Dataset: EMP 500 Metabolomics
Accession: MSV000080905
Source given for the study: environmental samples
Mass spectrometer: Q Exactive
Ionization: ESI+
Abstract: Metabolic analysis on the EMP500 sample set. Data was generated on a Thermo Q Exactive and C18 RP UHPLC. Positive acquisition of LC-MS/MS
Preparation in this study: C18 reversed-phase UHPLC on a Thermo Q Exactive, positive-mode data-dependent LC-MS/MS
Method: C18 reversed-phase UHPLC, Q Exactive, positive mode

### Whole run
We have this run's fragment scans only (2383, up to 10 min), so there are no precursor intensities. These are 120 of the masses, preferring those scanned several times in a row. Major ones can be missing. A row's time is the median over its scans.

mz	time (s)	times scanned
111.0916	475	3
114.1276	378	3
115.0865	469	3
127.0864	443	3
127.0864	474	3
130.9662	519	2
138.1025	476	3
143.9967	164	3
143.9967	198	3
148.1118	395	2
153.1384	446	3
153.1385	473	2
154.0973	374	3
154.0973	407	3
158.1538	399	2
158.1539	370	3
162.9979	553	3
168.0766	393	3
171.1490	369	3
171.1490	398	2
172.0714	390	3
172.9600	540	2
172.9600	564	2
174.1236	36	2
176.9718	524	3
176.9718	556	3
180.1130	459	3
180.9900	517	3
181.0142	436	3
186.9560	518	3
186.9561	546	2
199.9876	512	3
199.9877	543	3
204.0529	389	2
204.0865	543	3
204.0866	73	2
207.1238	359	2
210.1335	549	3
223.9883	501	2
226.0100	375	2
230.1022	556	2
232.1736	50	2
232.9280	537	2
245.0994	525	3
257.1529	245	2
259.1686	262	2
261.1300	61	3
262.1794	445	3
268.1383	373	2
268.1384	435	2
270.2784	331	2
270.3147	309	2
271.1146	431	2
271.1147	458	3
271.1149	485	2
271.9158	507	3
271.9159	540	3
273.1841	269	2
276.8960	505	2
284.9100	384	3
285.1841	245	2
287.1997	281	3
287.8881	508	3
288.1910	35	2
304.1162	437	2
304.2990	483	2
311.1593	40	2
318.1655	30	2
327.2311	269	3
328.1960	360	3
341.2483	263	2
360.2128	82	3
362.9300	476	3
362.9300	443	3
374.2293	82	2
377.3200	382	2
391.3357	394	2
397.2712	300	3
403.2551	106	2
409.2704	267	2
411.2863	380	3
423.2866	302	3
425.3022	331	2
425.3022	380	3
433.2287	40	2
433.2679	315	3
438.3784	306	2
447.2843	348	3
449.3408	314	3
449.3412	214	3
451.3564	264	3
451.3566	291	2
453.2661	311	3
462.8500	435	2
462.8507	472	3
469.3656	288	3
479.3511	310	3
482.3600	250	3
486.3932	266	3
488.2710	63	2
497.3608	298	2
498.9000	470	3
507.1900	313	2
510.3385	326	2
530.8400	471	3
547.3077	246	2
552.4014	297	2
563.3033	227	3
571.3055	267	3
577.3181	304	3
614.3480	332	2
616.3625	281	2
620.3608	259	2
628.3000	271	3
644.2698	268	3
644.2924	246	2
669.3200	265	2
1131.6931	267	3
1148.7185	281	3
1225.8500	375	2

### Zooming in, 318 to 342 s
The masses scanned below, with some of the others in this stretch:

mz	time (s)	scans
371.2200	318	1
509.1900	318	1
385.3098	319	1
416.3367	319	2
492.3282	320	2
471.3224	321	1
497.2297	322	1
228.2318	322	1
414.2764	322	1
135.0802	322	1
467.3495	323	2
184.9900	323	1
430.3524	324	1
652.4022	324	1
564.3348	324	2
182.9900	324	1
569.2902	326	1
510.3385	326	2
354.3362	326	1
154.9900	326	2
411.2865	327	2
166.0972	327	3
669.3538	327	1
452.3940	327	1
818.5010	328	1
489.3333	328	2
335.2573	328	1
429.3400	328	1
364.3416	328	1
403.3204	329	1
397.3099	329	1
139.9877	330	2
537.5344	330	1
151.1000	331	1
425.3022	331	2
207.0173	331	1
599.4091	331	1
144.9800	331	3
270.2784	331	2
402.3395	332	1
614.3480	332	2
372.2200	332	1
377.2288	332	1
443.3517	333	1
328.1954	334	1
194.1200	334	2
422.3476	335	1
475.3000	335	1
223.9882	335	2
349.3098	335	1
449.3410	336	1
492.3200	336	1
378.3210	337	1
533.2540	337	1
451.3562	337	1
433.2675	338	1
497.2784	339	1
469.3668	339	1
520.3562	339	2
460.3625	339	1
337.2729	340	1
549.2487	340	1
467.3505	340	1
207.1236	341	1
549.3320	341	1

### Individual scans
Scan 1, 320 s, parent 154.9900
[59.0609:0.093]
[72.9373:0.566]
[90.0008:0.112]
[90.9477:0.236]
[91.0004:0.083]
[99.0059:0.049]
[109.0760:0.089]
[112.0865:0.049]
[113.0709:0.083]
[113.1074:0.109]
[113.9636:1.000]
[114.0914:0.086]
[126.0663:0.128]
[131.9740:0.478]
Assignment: Likely inorganic or metal-containing ion. (p = 0.80)

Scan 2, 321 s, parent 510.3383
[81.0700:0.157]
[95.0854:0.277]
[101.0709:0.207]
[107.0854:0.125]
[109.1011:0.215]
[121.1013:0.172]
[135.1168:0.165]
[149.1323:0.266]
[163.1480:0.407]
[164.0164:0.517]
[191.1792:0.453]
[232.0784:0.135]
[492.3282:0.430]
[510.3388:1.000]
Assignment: Mass differences fit H2O to 492.3282. Tentative formulas, best first: C26H49NNaO7+, score 0.62. If right, neutral C26H49NO7, [M+Na]+. Assuming C26H49NNaO7+: fragment formulas: 492.3282 C26H47NNaO6+, 232.0784 C7H15NNaO6+, 191.1792 C14H23+, 164.0164 C2H7NNaO6+, 163.1480 C12H19+, 149.1323 C11H17+, 135.1168 C10H15+, 121.1013 C9H13+, 109.1011 C8H13+, 107.0854 C8H11+, 95.0854 C7H11+, 81.0700 C6H9+. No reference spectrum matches.

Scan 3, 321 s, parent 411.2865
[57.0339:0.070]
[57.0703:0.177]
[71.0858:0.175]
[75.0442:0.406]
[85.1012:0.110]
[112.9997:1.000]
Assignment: [M+H]+ of C20H43O6P; a weak lead is mlpa(O-16:0), CCCCCCCCCCCCCCCCOCC(O)COP(=O)(O)OC or something close to it. (p = 0.64). Class: Glycerophospholipids.
Peaks: 57.0339 C3H5O+ | 57.0703 C4H9+ | 71.0858 C5H11+ | 75.0442 C3H7O2+ | 85.1012 C6H13+ | 112.9997 CH6O4P+

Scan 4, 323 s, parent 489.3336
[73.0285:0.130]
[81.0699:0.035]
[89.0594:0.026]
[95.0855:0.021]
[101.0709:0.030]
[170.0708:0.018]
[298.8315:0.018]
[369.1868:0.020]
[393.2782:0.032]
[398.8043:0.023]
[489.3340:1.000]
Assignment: By mass alone: 170.0708 C10H8N3+, 101.0709 C4H9N2O+, 95.0855 C7H11+, 89.0594 C4H9O2+, 81.0699 C6H9+, 73.0285 C3H5O2+. No confident formula. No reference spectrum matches.

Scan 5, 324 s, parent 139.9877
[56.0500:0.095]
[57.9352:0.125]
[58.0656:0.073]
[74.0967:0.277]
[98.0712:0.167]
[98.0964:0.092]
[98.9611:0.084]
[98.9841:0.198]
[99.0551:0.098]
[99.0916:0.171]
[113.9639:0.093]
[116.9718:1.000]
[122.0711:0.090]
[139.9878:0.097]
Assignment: Likely inorganic or metal-containing ion. This scan alone may not settle the call. (p = 0.78)

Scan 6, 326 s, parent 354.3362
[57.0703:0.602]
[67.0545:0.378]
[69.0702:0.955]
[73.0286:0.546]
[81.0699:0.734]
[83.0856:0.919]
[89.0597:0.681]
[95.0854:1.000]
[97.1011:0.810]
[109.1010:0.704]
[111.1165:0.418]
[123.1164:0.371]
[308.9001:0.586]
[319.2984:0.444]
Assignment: The ion is C22H44NO2+. (p = 1.00).
Peaks: 57.0703 C4H9+ | 67.0545 C5H7+ | 69.0702 C5H9+ | 73.0286 C3H5O2+ | 81.0699 C6H9+ | 83.0856 C6H11+ | 95.0854 C7H11+ | 97.1011 C7H13+ | 109.1010 C8H13+ | 111.1165 C8H15+ | 123.1164 C9H15+ | 319.2984 C22H39O+

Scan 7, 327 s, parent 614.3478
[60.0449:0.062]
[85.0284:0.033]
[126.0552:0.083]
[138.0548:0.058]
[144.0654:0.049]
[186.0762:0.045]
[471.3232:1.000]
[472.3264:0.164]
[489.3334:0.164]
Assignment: By mass alone: 126.0552 C6H8NO2+, 60.0449 C2H6NO+. No confident formula. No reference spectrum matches.

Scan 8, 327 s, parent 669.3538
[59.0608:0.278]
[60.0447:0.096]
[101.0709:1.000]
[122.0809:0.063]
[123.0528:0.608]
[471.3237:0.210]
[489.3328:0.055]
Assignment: By mass alone: 122.0809 C4H12NO3+, 101.0709 C4H9N2O+, 60.0447 C2H6NO+, 59.0608 C2H7N2+. No confident formula. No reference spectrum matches.

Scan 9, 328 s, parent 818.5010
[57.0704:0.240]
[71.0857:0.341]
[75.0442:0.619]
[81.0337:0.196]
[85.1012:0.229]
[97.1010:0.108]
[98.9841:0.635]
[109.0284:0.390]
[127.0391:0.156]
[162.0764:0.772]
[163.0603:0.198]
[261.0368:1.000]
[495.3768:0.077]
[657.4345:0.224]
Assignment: By mass alone: 127.0391 C6H7O3+, 109.0284 C6H5O2+, 97.1010 C7H13+, 85.1012 C6H13+, 81.0337 C5H5O+, 75.0442 C3H7O2+, 71.0857 C5H11+, 57.0704 C4H9+. No confident formula. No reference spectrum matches.

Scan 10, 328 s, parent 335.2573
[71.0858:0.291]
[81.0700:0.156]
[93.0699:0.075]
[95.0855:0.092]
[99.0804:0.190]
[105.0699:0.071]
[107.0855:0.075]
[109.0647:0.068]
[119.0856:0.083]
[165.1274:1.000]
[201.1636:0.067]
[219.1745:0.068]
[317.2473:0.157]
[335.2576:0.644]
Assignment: C21H35O3+; most likely C21H34O3 as [M+H]+. No structure assigned. (p = 0.79).
Peaks: 71.0858 C5H11+ | 81.0700 C6H9+ | 93.0699 C7H9+ | 95.0855 C7H11+ | 99.0804 C6H11O+ | 105.0699 C8H9+ | 107.0855 C8H11+ | 109.0647 C7H9O+ | 119.0856 C9H11+ | 165.1274 C11H17O+ | 201.1636 C15H21+ | 219.1745 C15H23O+ | 317.2473 C21H33O2+ | 335.2576 precursor

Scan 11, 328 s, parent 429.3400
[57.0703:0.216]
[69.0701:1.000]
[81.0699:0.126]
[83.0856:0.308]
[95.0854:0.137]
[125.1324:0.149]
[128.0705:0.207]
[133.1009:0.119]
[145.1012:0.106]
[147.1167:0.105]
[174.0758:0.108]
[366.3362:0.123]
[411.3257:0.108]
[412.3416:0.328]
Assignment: By mass alone: 147.1167 C11H15+, 145.1012 C11H13+, 133.1009 C10H13+, 125.1324 C9H17+, 95.0854 C7H11+, 83.0856 C6H11+, 81.0699 C6H9+, 69.0701 C5H9+, 57.0703 C4H9+. No confident formula. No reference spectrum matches.

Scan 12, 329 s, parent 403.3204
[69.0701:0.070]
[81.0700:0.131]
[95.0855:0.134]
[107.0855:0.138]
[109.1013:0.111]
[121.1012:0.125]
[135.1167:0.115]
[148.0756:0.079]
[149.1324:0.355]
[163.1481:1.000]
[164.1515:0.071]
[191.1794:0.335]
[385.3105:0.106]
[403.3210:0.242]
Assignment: The ion is C26H43O3+. (p = 1.00).
Peaks: 69.0701 C5H9+ | 81.0700 C6H9+ | 95.0855 C7H11+ | 107.0855 C8H11+ | 109.1013 C8H13+ | 121.1012 C9H13+ | 135.1167 C10H15+ | 149.1324 C11H17+ | 163.1481 C12H19+ | 191.1794 C14H23+ | 385.3105 C26H41O2+ | 403.3210 precursor

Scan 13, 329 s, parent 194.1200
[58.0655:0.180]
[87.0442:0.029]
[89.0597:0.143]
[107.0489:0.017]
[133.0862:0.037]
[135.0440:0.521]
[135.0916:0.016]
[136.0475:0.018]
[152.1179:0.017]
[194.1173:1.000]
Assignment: C11H16NO2+; most likely C11H15NO2 as [M+H]+. No structure assigned. (p = 0.89).
Peaks: 58.0655 C3H8N+ | 87.0442 C4H7O2+ | 135.0440 C8H7O2+ | 194.1173 precursor

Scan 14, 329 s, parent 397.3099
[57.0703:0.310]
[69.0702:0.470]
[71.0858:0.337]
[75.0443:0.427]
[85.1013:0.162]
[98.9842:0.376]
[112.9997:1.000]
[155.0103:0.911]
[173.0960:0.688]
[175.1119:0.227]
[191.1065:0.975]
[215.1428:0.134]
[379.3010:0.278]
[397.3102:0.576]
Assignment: The ion is C27H41O2+. This scan alone may not settle the call. (p = 0.91).
Peaks: 57.0703 C4H9+ | 69.0702 C5H9+ | 71.0858 C5H11+ | 75.0443 C3H7O2+ | 85.1013 C6H13+ | 173.0960 C12H13O+ | 175.1119 C12H15O+ | 191.1065 C12H15O2+ | 215.1428 C15H19O+ | 379.3010 C27H39O+ | 397.3102 precursor

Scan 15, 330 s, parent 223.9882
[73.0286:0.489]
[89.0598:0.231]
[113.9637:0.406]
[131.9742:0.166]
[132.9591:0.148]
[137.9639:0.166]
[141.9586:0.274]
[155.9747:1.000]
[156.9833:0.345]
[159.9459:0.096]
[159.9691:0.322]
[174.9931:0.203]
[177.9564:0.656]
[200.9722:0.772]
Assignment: Likely inorganic or metal-containing ion. (p = 0.80)

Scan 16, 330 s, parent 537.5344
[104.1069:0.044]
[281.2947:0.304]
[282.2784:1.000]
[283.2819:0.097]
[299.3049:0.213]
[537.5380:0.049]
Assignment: [M+H]+ of C34H68N2O2; a weak lead is N-[2-(hexadecanoylamino)ethyl]hexadecanamide, CCCCCCCCCCCCCCCC(=O)NCCNC(=O)CCCCCCCCCCCCCCC or something close to it. (p = 0.68). Class: Fatty Acyls.
Peaks: 104.1069 C5H14NO+ | 281.2947 C18H37N2+ | 282.2784 C18H36NO+ | 299.3049 C18H39N2O+ | 537.5380 precursor

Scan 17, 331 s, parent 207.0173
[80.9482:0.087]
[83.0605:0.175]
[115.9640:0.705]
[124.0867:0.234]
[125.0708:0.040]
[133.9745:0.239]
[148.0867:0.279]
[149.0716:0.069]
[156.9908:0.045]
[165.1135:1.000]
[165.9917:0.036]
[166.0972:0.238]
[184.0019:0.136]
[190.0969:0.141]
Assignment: By mass alone: 83.0605 C4H7N2+. No confident formula. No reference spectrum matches.

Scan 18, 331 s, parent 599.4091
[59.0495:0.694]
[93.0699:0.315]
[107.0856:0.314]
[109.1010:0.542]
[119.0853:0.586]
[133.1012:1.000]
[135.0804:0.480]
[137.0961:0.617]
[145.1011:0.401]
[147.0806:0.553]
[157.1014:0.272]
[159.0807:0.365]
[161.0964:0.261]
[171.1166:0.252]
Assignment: Best ion formula, uncertain: C40H55O4+. (p = 0.61). Class: Prenol lipids.
Peaks: 59.0495 C3H7O+ | 93.0699 C7H9+ | 107.0856 C8H11+ | 109.1010 C8H13+ | 119.0853 C9H11+ | 133.1012 C10H13+ | 135.0804 C9H11O+ | 137.0961 C9H13O+ | 145.1011 C11H13+ | 147.0806 C10H11O+ | 157.1014 C12H13+ | 159.0807 C11H11O+ | 161.0964 C11H13O+ | 171.1166 C13H15+

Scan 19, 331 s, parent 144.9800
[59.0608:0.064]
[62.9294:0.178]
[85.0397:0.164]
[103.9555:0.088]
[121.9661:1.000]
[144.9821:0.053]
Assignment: Likely inorganic or metal-containing ion. This scan alone may not settle the call. (p = 0.78)

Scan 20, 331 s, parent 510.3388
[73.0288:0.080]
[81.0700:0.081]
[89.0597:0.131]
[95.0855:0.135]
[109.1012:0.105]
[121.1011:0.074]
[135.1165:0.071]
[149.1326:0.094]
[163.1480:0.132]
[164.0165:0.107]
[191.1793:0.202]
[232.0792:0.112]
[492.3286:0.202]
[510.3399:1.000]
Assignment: Mass differences fit H2O to 492.3286. Tentative formulas, best first: C26H49NNaO7+, score 0.70. If right, neutral C26H49NO7, [M+Na]+. Assuming C26H49NNaO7+: fragments: 492.3286 C26H47NNaO6+, 232.0792 C7H15NNaO6+, 191.1793 C14H23+, 164.0165 C2H7NNaO6+, 163.1480 C12H19+, 149.1326 C11H17+, 135.1165 C10H15+, 121.1011 C9H13+, 109.1012 C8H13+, 95.0855 C7H11+, 81.0700 C6H9+, 73.0288 C3H5O2+. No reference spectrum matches.

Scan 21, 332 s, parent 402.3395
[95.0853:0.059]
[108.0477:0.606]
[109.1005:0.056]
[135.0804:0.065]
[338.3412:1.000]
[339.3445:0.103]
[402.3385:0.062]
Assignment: C23H48NO2S+; most likely C23H47NO2S as [M+H]+. No structure assigned. (p = 0.93). Class: Prenol lipids.
Possible structures for C23H47NO2S [M+H]+ (probability): sinulasulfoxide, CC(C)CCCC(C)CCCC(C)CCCC(C)CC(=O)NCC[S+](C)[O-] (49%) | something else (51%)
Peaks: 95.0853 C7H11+ | 108.0477 C3H10NOS+ | 109.1005 C8H13+ | 135.0804 C9H11O+ | 338.3412 C22H44NO+ | 402.3385 precursor

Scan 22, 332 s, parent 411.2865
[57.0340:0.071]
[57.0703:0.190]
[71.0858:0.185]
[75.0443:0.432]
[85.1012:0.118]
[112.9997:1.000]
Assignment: [M+H]+ of C20H43O6P; a weak lead is mlpa(O-16:0), CCCCCCCCCCCCCCCCOCC(O)COP(=O)(O)OC or something close to it. (p = 0.64). Class: Glycerophospholipids.
Peaks: 57.0340 C3H5O+ | 57.0703 C4H9+ | 71.0858 C5H11+ | 75.0443 C3H7O2+ | 85.1012 C6H13+ | 112.9997 CH6O4P+

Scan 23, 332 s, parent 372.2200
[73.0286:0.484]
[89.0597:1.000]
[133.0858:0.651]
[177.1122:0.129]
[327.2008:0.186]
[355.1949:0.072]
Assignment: C15H34NO9+; most likely C15H30O9 as [M+NH4]+. No structure assigned. (p = 0.99). Class: Carboxylic acids and derivatives.
Possible structures for C15H30O9 [M+NH4]+ (probability): O=COCCOCCOCCOCCOCCOCCOCCO (in silico) (22%) | O=C(O)CCOCCOCCOCCOCCOCCOCCO (5%) | something else (73%)
Peaks: 73.0286 C3H5O2+ | 89.0597 C4H9O2+ | 133.0858 C6H13O3+ | 177.1122 C8H17O4+ | 327.2008 C14H31O8+ | 355.1949 C15H31O9+

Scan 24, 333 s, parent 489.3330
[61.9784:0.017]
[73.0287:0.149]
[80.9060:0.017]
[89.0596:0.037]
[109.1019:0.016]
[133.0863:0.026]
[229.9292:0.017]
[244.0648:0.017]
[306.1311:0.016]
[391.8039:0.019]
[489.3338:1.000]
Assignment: By mass alone: 133.0863 C6H13O3+, 109.1019 C8H13+, 89.0596 C4H9O2+, 73.0287 C3H5O2+. No confident formula. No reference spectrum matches.

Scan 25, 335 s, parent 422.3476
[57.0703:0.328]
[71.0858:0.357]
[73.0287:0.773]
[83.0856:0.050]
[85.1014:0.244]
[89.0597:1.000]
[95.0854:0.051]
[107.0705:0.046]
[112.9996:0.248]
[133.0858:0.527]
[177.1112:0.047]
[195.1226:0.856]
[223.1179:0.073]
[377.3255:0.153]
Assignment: C22H48NO6+; most likely C22H44O6 as [M+NH4]+. No structure assigned. (p = 0.93). Class: Carboxylic acids and derivatives.
Possible structures for C22H44O6 [M+NH4]+ (probability): CCCCCCCCCCCCCOCCOCCOCCOCCOC=O (in silico) (20%) | something else (80%)
Peaks: 57.0703 C4H9+ | 71.0858 C5H11+ | 73.0287 C3H5O2+ | 83.0856 C6H11+ | 85.1014 C6H13+ | 95.0854 C7H11+ | 107.0705 C4H11O3+ | 195.1226 C8H19O5+ | 223.1179 C9H19O6+ | 377.3255 C21H45O5+

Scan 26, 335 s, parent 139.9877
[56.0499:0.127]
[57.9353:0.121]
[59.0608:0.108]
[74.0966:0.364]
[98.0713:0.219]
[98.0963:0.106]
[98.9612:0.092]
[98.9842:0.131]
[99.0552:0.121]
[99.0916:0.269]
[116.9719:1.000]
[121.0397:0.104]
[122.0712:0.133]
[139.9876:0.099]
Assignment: Reads as nickel adduct ion (NiC4H6N2+). (p = 0.60)

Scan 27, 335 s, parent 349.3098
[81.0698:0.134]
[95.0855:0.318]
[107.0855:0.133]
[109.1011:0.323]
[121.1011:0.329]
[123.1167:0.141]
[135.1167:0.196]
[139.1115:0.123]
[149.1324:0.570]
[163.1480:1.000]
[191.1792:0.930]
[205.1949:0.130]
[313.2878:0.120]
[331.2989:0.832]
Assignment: The ion is C23H41O2+. (p = 0.99).
Peaks: 81.0698 C6H9+ | 95.0855 C7H11+ | 107.0855 C8H11+ | 109.1011 C8H13+ | 121.1011 C9H13+ | 123.1167 C9H15+ | 135.1167 C10H15+ | 139.1115 C9H15O+ | 149.1324 C11H17+ | 163.1480 C12H19+ | 191.1792 C14H23+ | 205.1949 C15H25+ | 313.2878 C23H37+ | 331.2989 C23H39O+

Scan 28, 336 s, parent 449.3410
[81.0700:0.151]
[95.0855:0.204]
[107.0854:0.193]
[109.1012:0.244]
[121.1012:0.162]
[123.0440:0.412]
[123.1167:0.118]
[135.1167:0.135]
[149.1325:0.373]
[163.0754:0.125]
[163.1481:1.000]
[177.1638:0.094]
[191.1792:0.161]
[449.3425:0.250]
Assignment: Best ion formula, uncertain: C31H45O2+. (p = 0.89). Class: Prenol lipids.
Peaks: 81.0700 C6H9+ | 95.0855 C7H11+ | 107.0854 C8H11+ | 109.1012 C8H13+ | 121.1012 C9H13+ | 123.0440 C7H7O2+ | 123.1167 C9H15+ | 135.1167 C10H15+ | 149.1325 C11H17+ | 163.0754 C10H11O2+ | 163.1481 C12H19+ | 177.1638 C13H21+ | 191.1792 C14H23+ | 449.3425 precursor

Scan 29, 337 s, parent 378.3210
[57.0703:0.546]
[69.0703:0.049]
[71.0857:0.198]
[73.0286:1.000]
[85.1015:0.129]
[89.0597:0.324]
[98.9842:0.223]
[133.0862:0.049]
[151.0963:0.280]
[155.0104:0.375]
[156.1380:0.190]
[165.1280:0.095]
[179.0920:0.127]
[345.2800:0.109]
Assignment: C20H44NO5+; most likely C20H40O5 as [M+NH4]+. No structure assigned. (p = 0.93).
Possible structures for C20H40O5 [M+NH4]+ (probability): CCCCCCCCCCCCCOCCOCCOCCOC=O (in silico) (17%) | something else (83%)
Peaks: 57.0703 C4H9+ | 69.0703 C5H9+ | 71.0857 C5H11+ | 73.0286 C3H5O2+ | 85.1015 C6H13+ | 151.0963 C6H15O4+ | 156.1380 C9H18NO+ | 165.1280 C11H17O+ | 179.0920 C7H15O5+

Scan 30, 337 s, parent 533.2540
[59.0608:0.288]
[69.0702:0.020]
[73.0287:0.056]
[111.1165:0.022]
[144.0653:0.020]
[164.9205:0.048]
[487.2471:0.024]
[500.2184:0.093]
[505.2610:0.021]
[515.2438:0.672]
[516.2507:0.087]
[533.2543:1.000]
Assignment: Best ion formula, uncertain: C33H33N4O3+. (p = 0.57).
Peaks: 59.0608 C2H7N2+ | 73.0287 C3H5O2+ | 500.2184 C32H28N4O2+• | 515.2438 C33H31N4O2+ | 516.2507 C33H32N4O2+• | 533.2543 precursor

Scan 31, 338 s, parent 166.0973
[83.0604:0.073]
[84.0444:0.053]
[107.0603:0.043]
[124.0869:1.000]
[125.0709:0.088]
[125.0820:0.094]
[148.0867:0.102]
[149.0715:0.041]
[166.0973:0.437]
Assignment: The ion is C8H12N3O+. (p = 0.99).
Peaks: 83.0604 C4H7N2+ | 84.0444 C4H6NO+ | 107.0603 C6H7N2+ | 124.0869 C6H10N3+ | 125.0709 C6H9N2O+ | 148.0867 C8H10N3+ | 149.0715 C8H9N2O+ | 166.0973 precursor

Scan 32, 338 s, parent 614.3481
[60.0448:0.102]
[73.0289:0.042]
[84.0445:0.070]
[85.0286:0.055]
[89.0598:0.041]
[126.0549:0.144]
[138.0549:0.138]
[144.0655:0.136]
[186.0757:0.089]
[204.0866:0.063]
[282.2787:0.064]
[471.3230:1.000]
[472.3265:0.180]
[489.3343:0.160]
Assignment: By mass alone: 144.0655 C6H10NO3+, 126.0549 C6H8NO2+, 85.0286 C4H5O2+, 84.0445 C4H6NO+, 60.0448 C2H6NO+. No confident formula. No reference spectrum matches.

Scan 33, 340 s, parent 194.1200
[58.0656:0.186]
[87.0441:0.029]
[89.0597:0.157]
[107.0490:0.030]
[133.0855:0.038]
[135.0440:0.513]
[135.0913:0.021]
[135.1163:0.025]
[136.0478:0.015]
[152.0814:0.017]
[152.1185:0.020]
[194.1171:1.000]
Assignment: C11H16NO2+; most likely C11H15NO2 as [M+H]+. No structure assigned. (p = 0.89).
Peaks: 58.0656 C3H8N+ | 87.0441 C4H7O2+ | 107.0490 C7H7O+ | 135.0440 C8H7O2+ | 135.1163 C10H15+ | 194.1171 precursor

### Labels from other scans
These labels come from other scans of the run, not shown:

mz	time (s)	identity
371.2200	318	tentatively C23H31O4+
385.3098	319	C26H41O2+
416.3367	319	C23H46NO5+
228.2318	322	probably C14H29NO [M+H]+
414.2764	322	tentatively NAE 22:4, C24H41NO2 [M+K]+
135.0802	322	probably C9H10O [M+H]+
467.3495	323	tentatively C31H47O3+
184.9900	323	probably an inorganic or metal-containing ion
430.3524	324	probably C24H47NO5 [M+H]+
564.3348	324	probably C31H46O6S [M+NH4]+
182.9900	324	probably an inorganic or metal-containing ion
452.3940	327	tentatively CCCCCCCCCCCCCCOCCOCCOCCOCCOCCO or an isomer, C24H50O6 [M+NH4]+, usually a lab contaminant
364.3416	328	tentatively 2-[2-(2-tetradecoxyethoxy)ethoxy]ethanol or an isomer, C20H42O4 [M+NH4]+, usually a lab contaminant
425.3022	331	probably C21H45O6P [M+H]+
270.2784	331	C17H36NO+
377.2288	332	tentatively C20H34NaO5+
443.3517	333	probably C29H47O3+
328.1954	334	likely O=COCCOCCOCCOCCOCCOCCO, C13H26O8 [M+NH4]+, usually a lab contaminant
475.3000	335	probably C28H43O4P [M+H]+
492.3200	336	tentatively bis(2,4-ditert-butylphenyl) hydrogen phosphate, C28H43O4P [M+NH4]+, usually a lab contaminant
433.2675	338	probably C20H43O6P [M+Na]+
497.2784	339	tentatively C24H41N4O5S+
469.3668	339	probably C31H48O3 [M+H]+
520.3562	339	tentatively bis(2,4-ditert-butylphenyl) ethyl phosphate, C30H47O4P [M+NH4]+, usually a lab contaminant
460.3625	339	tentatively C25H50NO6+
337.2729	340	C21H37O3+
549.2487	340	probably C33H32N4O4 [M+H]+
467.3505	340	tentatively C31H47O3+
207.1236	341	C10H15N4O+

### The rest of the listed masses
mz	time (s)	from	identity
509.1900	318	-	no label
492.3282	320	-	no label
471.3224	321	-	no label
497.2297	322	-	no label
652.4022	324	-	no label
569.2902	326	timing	probably [M+Na]+ of the molecule that gives 564.3348 (C31H46O6S)
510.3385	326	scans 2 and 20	no label
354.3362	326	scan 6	C22H44NO2+
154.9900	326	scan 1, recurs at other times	probably an inorganic or metal-containing ion (perhaps background, or a peak's tail)
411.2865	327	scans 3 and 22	tentatively mlpa(O-16:0) or an isomer, C20H43O6P [M+H]+
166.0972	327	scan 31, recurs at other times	C8H12N3O+ (perhaps background, or a peak's tail)
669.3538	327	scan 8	no label
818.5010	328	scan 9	no label
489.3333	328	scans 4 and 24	no label
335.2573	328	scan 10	probably C21H34O3 [M+H]+
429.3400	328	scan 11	no label
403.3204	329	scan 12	C26H43O3+
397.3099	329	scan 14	probably C27H41O2+
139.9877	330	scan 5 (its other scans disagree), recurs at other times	probably an inorganic or metal-containing ion (perhaps background, or a peak's tail)
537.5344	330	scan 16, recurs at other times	tentatively N-[2-(hexadecanoylamino)ethyl]hexadecanamide or an isomer, C34H68N2O2 [M+H]+, usually a lab contaminant (perhaps background, or a peak's tail)
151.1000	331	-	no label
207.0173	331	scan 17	no label
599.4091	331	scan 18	tentatively C40H55O4+
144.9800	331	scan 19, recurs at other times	probably an inorganic or metal-containing ion (perhaps background, or a peak's tail)
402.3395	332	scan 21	probably C23H47NO2S [M+H]+
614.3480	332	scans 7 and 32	no label
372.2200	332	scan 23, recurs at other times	probably C15H30O9 [M+NH4]+ (perhaps background, or a peak's tail)
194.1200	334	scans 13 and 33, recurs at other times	probably C11H15NO2 [M+H]+ (perhaps background, or a peak's tail)
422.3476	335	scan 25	probably C22H44O6 [M+NH4]+
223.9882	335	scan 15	probably an inorganic or metal-containing ion
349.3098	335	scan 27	C23H41O2+
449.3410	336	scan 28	tentatively C31H45O2+
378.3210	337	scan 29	probably C20H40O5 [M+NH4]+
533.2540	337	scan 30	tentatively C33H33N4O3+
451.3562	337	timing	probably [M+H-H2O]+ of the molecule that gives 469.3668 (C31H48O3)
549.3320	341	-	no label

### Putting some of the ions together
- At 324 s, 2 masses probably come from one molecule, C31H46O6S: 564.3348 [M+NH4]+ and 569.2902 [M+Na]+.
- At 339 s, 2 masses probably come from one molecule, C31H48O3: 469.3668 [M+H]+ and 451.3562 [M+H-H2O]+.